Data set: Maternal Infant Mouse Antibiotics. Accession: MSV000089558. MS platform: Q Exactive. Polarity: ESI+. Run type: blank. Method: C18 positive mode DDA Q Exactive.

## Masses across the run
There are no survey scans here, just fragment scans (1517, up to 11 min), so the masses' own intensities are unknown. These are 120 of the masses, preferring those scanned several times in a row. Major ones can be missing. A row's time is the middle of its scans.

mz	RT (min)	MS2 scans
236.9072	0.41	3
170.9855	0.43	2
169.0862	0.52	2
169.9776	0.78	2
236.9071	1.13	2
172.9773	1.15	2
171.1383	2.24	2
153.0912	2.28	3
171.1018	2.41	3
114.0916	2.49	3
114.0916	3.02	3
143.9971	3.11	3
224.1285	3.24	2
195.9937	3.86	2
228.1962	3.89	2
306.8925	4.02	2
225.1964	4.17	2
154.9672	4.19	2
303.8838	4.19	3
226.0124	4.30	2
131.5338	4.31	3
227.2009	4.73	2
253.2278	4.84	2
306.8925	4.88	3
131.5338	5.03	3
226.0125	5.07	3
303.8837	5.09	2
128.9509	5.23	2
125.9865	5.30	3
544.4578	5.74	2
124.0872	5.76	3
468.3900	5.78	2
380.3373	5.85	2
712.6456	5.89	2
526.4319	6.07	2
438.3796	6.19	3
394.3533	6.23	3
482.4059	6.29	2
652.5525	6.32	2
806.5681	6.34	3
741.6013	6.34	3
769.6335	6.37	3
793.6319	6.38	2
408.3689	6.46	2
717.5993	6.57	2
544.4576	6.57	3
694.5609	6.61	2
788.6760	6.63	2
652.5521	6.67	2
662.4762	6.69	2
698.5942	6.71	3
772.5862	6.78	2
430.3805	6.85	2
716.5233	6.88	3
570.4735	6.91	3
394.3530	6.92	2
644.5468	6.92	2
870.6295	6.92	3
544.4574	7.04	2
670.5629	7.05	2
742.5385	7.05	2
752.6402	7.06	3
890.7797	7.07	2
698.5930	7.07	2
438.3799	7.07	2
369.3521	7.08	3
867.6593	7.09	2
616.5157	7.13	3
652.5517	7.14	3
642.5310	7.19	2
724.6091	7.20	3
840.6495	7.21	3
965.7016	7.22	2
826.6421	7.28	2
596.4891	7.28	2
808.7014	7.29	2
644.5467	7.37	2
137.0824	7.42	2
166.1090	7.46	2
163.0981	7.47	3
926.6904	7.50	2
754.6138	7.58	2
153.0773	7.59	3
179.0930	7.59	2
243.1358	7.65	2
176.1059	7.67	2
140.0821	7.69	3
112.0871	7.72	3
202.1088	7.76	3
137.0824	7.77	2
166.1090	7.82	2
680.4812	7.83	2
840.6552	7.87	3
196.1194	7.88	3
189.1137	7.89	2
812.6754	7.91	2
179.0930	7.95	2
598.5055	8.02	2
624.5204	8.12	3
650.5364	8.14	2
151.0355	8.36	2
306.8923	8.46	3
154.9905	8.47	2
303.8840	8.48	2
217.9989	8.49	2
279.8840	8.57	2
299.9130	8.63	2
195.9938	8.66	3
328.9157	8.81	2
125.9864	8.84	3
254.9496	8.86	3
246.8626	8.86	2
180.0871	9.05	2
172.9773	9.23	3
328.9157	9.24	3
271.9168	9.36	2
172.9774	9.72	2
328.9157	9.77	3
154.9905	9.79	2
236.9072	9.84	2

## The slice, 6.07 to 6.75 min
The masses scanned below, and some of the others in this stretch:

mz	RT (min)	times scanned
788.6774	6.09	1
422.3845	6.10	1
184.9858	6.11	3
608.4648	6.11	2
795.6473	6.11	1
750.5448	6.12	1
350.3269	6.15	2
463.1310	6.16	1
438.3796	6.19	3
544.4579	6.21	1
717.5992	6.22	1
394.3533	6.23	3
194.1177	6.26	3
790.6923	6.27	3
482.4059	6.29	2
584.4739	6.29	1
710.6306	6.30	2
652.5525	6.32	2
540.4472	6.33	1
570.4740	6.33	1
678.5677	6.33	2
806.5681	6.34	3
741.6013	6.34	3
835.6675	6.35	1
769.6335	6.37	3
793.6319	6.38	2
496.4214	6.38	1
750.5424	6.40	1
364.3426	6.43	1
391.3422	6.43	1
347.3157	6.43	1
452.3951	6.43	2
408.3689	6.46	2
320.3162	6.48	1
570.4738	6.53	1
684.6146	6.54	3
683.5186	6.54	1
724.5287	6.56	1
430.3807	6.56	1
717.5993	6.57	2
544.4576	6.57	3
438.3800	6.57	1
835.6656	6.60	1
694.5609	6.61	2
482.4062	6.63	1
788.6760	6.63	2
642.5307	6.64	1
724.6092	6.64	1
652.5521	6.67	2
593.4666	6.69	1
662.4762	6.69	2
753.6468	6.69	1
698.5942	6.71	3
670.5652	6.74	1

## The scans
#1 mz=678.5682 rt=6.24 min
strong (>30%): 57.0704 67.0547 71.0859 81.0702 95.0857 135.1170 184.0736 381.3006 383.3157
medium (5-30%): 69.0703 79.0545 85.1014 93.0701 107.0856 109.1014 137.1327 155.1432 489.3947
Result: Level 3: TG 38:3 | C41H72O6 | [M+NH4]+.

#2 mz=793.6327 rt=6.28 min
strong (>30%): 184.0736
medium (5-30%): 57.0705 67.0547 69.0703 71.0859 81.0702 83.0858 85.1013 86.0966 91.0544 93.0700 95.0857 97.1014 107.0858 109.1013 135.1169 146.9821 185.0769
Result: Fragments with one fitting formula: 109.1013 C8H13+, 95.0857 C7H11+, 86.0966 C5H12N+, 81.0702 C6H9+, 67.0547 C5H7+.

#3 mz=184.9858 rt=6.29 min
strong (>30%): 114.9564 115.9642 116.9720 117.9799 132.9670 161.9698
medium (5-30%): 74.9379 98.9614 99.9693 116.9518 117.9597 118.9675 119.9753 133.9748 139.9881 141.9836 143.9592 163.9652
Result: Reads as inorganic or metal-containing ion.

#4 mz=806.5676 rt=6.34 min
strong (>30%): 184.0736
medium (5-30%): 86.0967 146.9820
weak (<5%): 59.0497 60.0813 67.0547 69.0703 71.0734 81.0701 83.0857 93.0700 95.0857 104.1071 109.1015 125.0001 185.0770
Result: Assigned product ions: 184.0736 C5H15NO4P+, 125.0001 C2H6O4P+, 86.0967 C5H12N+. [M+H]+ of PC 38:6, C46H80NO8P.

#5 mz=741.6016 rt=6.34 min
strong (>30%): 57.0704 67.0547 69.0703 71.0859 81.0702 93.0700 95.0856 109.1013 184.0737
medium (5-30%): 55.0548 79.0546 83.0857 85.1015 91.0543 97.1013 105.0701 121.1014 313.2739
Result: Tentative formulas, best first: C47H81O6+, score 0.36. Fragments with one fitting formula: 95.0856 C7H11+, 81.0702 C6H9+, 71.0859 C5H11+, 67.0547 C5H7+, 57.0704 C4H9+.

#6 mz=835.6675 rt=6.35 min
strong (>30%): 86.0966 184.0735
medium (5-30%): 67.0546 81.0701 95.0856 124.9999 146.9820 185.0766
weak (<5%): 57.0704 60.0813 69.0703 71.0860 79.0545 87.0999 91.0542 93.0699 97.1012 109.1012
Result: The ion is C47H93N2NaO6P+. Likely class: Sphingolipids. Another ion of the same compound would help confirm this.

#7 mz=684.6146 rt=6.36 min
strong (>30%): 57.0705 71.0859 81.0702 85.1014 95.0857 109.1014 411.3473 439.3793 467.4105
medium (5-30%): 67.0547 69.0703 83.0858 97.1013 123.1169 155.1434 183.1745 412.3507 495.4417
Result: Peaks explained: 109.1014 C8H13+, 95.0857 C7H11+, 85.1014 C6H13+, 81.0702 C6H9+, 71.0859 C5H11+, 57.0705 C4H9+. Level 3: TG 38:0 | C41H78O6 | [M+NH4]+. Only the total of carbons and double bonds is known.

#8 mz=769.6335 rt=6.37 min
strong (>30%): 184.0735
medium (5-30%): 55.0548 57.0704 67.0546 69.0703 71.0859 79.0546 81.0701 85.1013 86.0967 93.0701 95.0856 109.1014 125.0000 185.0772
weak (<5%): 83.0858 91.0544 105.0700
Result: Fragments with one fitting formula: 95.0856 C7H11+, 86.0967 C5H12N+, 81.0701 C6H9+, 71.0859 C5H11+, 67.0546 C5H7+.

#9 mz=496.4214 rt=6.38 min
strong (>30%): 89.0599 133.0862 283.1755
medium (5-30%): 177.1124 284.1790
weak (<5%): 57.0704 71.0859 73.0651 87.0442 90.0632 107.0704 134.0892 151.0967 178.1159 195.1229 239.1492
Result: Likely formula C26H54O7 ([M+NH4]+, ion C26H58NO7+). Likely class: Organooxygen compounds.

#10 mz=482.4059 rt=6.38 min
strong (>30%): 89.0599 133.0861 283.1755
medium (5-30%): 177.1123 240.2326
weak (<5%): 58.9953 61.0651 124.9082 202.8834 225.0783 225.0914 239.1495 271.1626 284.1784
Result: Peaks explained: 283.1755 C12H27O7+, 240.2326 C15H30NO+, 239.1495 C10H23O6+. Likely formula C25H52O7 ([M+NH4]+, ion C25H56NO7+). Likely class: Organooxygen compounds.
Candidates for C25H52O7 [M+NH4]+, with the chance of each: CCCCCCCCCCCCCOCCOCCOCCOCCOCCOCCO: 0.28; CCCCCCCCCCCC(C)OCCOCCOCCOCCOCCOCCO (in silico): 0.06; other: 0.66

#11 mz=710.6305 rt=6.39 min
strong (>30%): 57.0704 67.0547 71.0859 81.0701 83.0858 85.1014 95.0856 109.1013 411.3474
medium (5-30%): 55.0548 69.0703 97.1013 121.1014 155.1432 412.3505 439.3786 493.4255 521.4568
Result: Assigned product ions: 95.0856 C7H11+, 57.0704 C4H9+. triacylglycerol; TG 40:1; C43H80O6; [M+NH4]+.

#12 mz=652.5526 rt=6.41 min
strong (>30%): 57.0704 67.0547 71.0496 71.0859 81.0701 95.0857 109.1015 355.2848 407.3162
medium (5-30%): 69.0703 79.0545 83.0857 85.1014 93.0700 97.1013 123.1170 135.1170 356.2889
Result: Fragment formulas: 355.2848 C21H39O4+, 95.0857 C7H11+. Likely formula C39H70O6 ([M+NH4]+, ion C39H74NO6+).

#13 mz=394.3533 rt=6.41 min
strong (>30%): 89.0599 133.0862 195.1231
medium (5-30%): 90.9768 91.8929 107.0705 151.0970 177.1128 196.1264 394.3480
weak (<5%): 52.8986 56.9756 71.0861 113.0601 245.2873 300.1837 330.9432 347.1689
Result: Likely formula C21H44O5 ([M+NH4]+, ion C21H48NO5+). Likely class: Organooxygen compounds.
Candidates for C21H44O5 [M+NH4]+, with the chance of each: 2-[2-[2-(2-tridecoxyethoxy)ethoxy]ethoxy]ethanol, CCCCCCCCCCCCCOCCOCCOCCOCCO: 0.13; 2-[2-[2-(2-tridecan-7-yloxyethoxy)ethoxy]ethoxy]ethanol, CCCCCCC(CCCCCC)OCCOCCOCCOCCO: 0.06; CCCCCCCCCCCC(C)OCCOCCOCCOCCO (in silico): 0.04; other: 0.77

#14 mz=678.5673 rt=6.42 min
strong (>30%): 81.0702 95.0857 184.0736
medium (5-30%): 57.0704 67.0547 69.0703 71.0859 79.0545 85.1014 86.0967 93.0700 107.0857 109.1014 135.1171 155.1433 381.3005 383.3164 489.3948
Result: Fragments with one fitting formula: 95.0857 C7H11+, 81.0702 C6H9+, 71.0859 C5H11+, 67.0547 C5H7+, 57.0704 C4H9+.

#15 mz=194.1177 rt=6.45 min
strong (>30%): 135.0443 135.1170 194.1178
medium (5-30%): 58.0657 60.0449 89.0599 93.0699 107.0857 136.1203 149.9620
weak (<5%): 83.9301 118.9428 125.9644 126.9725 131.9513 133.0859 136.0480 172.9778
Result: Fragment formulas: 135.1170 C10H15+, 135.0443 C8H7O2+, 58.0657 C3H8N+. Tentative composition C11H16NO2+.

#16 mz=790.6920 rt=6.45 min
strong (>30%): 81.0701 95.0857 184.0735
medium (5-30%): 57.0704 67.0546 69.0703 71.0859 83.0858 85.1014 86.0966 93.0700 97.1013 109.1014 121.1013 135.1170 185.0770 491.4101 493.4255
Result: Fragments with one fitting formula: 109.1014 C8H13+, 95.0857 C7H11+, 81.0701 C6H9+, 71.0859 C5H11+, 67.0546 C5H7+.

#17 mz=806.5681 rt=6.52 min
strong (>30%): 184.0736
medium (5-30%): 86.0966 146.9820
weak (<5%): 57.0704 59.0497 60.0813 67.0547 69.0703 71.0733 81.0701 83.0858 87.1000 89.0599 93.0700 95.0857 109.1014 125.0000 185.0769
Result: Assigned product ions: 184.0736 C5H15NO4P+, 125.0000 C2H6O4P+, 86.0966 C5H12N+. [M+H]+ of PC 38:6, C46H80NO8P.

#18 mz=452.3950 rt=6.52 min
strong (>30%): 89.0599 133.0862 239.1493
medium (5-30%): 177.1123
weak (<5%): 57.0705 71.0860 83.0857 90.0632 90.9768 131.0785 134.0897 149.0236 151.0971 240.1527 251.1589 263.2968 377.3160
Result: [M+NH4]+ of C24H50O6; probably CCCCCCCCCCCCCCOCCOCCOCCOCCOCCO or a near isomer. Likely class: Organooxygen compounds.

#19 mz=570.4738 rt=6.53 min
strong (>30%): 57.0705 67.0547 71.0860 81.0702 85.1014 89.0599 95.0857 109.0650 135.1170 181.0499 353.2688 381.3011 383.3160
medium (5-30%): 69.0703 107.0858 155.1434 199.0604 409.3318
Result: Assigned ions: 383.3160 C23H43O4+, 381.3011 C23H41O4+, 181.0499 C9H9O4+, 109.0650 C7H9O+, 71.0860 C5H11+, 57.0705 C4H9+. Lipid: TG 30:1 (C33H60O6, [M+NH4]+).

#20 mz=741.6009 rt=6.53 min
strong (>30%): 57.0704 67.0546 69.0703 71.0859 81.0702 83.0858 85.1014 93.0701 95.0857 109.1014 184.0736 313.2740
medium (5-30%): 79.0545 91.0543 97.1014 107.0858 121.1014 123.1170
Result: Fragments with one fitting formula: 95.0857 C7H11+, 81.0702 C6H9+, 71.0859 C5H11+, 67.0546 C5H7+, 57.0704 C4H9+.

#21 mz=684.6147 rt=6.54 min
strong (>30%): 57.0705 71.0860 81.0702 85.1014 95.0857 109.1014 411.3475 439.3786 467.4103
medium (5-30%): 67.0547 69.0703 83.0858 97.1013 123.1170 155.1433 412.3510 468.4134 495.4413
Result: Lipid: TG 38:0 (C41H78O6, [M+NH4]+).

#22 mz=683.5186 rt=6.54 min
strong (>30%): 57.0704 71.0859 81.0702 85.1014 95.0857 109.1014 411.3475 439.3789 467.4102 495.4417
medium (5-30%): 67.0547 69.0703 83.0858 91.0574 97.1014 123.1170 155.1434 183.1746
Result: Fragments with one fitting formula: 109.1014 C8H13+, 95.0857 C7H11+, 81.0702 C6H9+, 71.0859 C5H11+, 57.0704 C4H9+.

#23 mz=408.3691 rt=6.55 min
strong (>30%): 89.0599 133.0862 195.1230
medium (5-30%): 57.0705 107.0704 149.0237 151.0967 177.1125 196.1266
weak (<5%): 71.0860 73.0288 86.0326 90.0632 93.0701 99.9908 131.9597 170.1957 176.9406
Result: [M+NH4]+ of C22H46O5; a weak lead is 2-[2-[2-(2-tetradecoxyethoxy)ethoxy]ethoxy]ethanol, CCCCCCCCCCCCCCOCCOCCOCCOCCO or something close to it. Likely class: Organooxygen compounds.

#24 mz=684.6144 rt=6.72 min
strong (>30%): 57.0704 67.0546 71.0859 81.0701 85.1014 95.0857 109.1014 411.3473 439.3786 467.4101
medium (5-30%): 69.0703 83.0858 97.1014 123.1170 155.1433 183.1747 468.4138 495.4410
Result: Lipid: TG 38:0 (C41H78O6, [M+NH4]+).

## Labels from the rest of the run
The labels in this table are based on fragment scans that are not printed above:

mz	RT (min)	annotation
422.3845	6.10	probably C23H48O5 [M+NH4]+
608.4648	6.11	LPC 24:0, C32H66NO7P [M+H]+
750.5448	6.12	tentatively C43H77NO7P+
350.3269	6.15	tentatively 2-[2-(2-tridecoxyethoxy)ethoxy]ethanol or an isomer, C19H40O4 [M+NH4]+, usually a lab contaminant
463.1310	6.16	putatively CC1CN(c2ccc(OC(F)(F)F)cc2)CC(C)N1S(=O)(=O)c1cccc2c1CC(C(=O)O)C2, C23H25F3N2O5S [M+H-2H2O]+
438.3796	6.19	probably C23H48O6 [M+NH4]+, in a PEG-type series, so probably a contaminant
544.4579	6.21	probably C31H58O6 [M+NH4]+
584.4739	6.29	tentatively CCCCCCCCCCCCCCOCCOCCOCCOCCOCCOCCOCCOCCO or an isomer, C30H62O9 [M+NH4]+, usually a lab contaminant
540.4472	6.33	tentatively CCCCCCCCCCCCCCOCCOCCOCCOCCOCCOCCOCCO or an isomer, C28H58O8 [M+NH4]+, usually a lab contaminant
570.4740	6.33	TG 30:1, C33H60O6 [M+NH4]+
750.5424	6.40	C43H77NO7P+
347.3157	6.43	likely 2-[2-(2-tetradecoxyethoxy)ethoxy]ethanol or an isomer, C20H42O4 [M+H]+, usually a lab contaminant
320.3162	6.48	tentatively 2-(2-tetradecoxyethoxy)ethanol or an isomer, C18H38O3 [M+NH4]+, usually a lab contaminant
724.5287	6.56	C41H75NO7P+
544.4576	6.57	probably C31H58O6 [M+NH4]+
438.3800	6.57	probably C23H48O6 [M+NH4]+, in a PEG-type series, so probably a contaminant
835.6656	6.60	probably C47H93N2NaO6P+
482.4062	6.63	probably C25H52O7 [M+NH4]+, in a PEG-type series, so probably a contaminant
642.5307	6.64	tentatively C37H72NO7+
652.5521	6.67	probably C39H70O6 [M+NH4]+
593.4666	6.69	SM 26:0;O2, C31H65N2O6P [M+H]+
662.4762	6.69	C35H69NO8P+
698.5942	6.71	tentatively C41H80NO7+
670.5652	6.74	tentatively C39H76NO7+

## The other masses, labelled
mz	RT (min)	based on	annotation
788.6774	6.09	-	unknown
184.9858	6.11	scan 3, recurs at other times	probably an inorganic or metal-containing ion (perhaps background, or a peak's tail)
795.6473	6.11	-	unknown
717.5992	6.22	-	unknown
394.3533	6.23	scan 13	probably C21H44O5 [M+NH4]+, in a PEG-type series, so probably a contaminant
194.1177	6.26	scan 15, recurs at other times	tentatively C11H16NO2+ (perhaps background, or a peak's tail)
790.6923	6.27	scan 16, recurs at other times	unknown (perhaps background, or a peak's tail)
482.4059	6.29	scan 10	probably C25H52O7 [M+NH4]+, in a PEG-type series, so probably a contaminant
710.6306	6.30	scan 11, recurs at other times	TG 40:1, C43H80O6 [M+NH4]+ (perhaps background, or a peak's tail)
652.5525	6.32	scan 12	probably C39H70O6 [M+NH4]+
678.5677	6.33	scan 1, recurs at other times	TG 38:3, C41H72O6 [M+NH4]+ (perhaps background, or a peak's tail)
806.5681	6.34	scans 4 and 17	PC 38:6, C46H80NO8P [M+H]+
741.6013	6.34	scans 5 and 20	unknown
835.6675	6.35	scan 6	probably C47H93N2NaO6P+
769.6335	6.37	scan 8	unknown
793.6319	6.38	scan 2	unknown
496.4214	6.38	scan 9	probably C26H54O7 [M+NH4]+, in a PEG-type series, so probably a contaminant
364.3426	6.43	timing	probably [M+NH4]+ of the molecule that gives 347.3157 (likely 2-[2-(2-tetradecoxyethoxy)ethoxy]ethanol or an isomer), usually a lab contaminant
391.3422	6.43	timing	probably [M+H]+ of the molecule that gives 408.3689 (C22H46O5), usually a lab contaminant
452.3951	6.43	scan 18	likely CCCCCCCCCCCCCCOCCOCCOCCOCCOCCO or an isomer, C24H50O6 [M+NH4]+, usually a lab contaminant
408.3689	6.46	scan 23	tentatively 2-[2-[2-(2-tetradecoxyethoxy)ethoxy]ethoxy]ethanol or an isomer, C22H46O5 [M+NH4]+, usually a lab contaminant
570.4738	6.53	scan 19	TG 30:1, C33H60O6 [M+NH4]+
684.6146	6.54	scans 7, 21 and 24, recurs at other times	TG 38:0, C41H78O6 [M+NH4]+ (perhaps background, or a peak's tail)
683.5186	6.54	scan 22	unknown
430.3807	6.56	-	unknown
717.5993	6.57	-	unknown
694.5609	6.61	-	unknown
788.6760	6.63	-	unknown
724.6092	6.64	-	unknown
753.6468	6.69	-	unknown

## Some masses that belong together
- At 6.43 min, 2 masses probably come from one molecule, likely 2-[2-(2-tetradecoxyethoxy)ethoxy]ethanol or an isomer (C20H42O4), usually a lab contaminant: 347.3157 [M+H]+ and 364.3426 [M+NH4]+.
- At 6.46 min, 2 masses probably come from one molecule, tentatively 2-[2-[2-(2-tetradecoxyethoxy)ethoxy]ethoxy]ethanol or an isomer (C22H46O5), usually a lab contaminant: 408.3689 [M+NH4]+ and 391.3422 [M+H]+.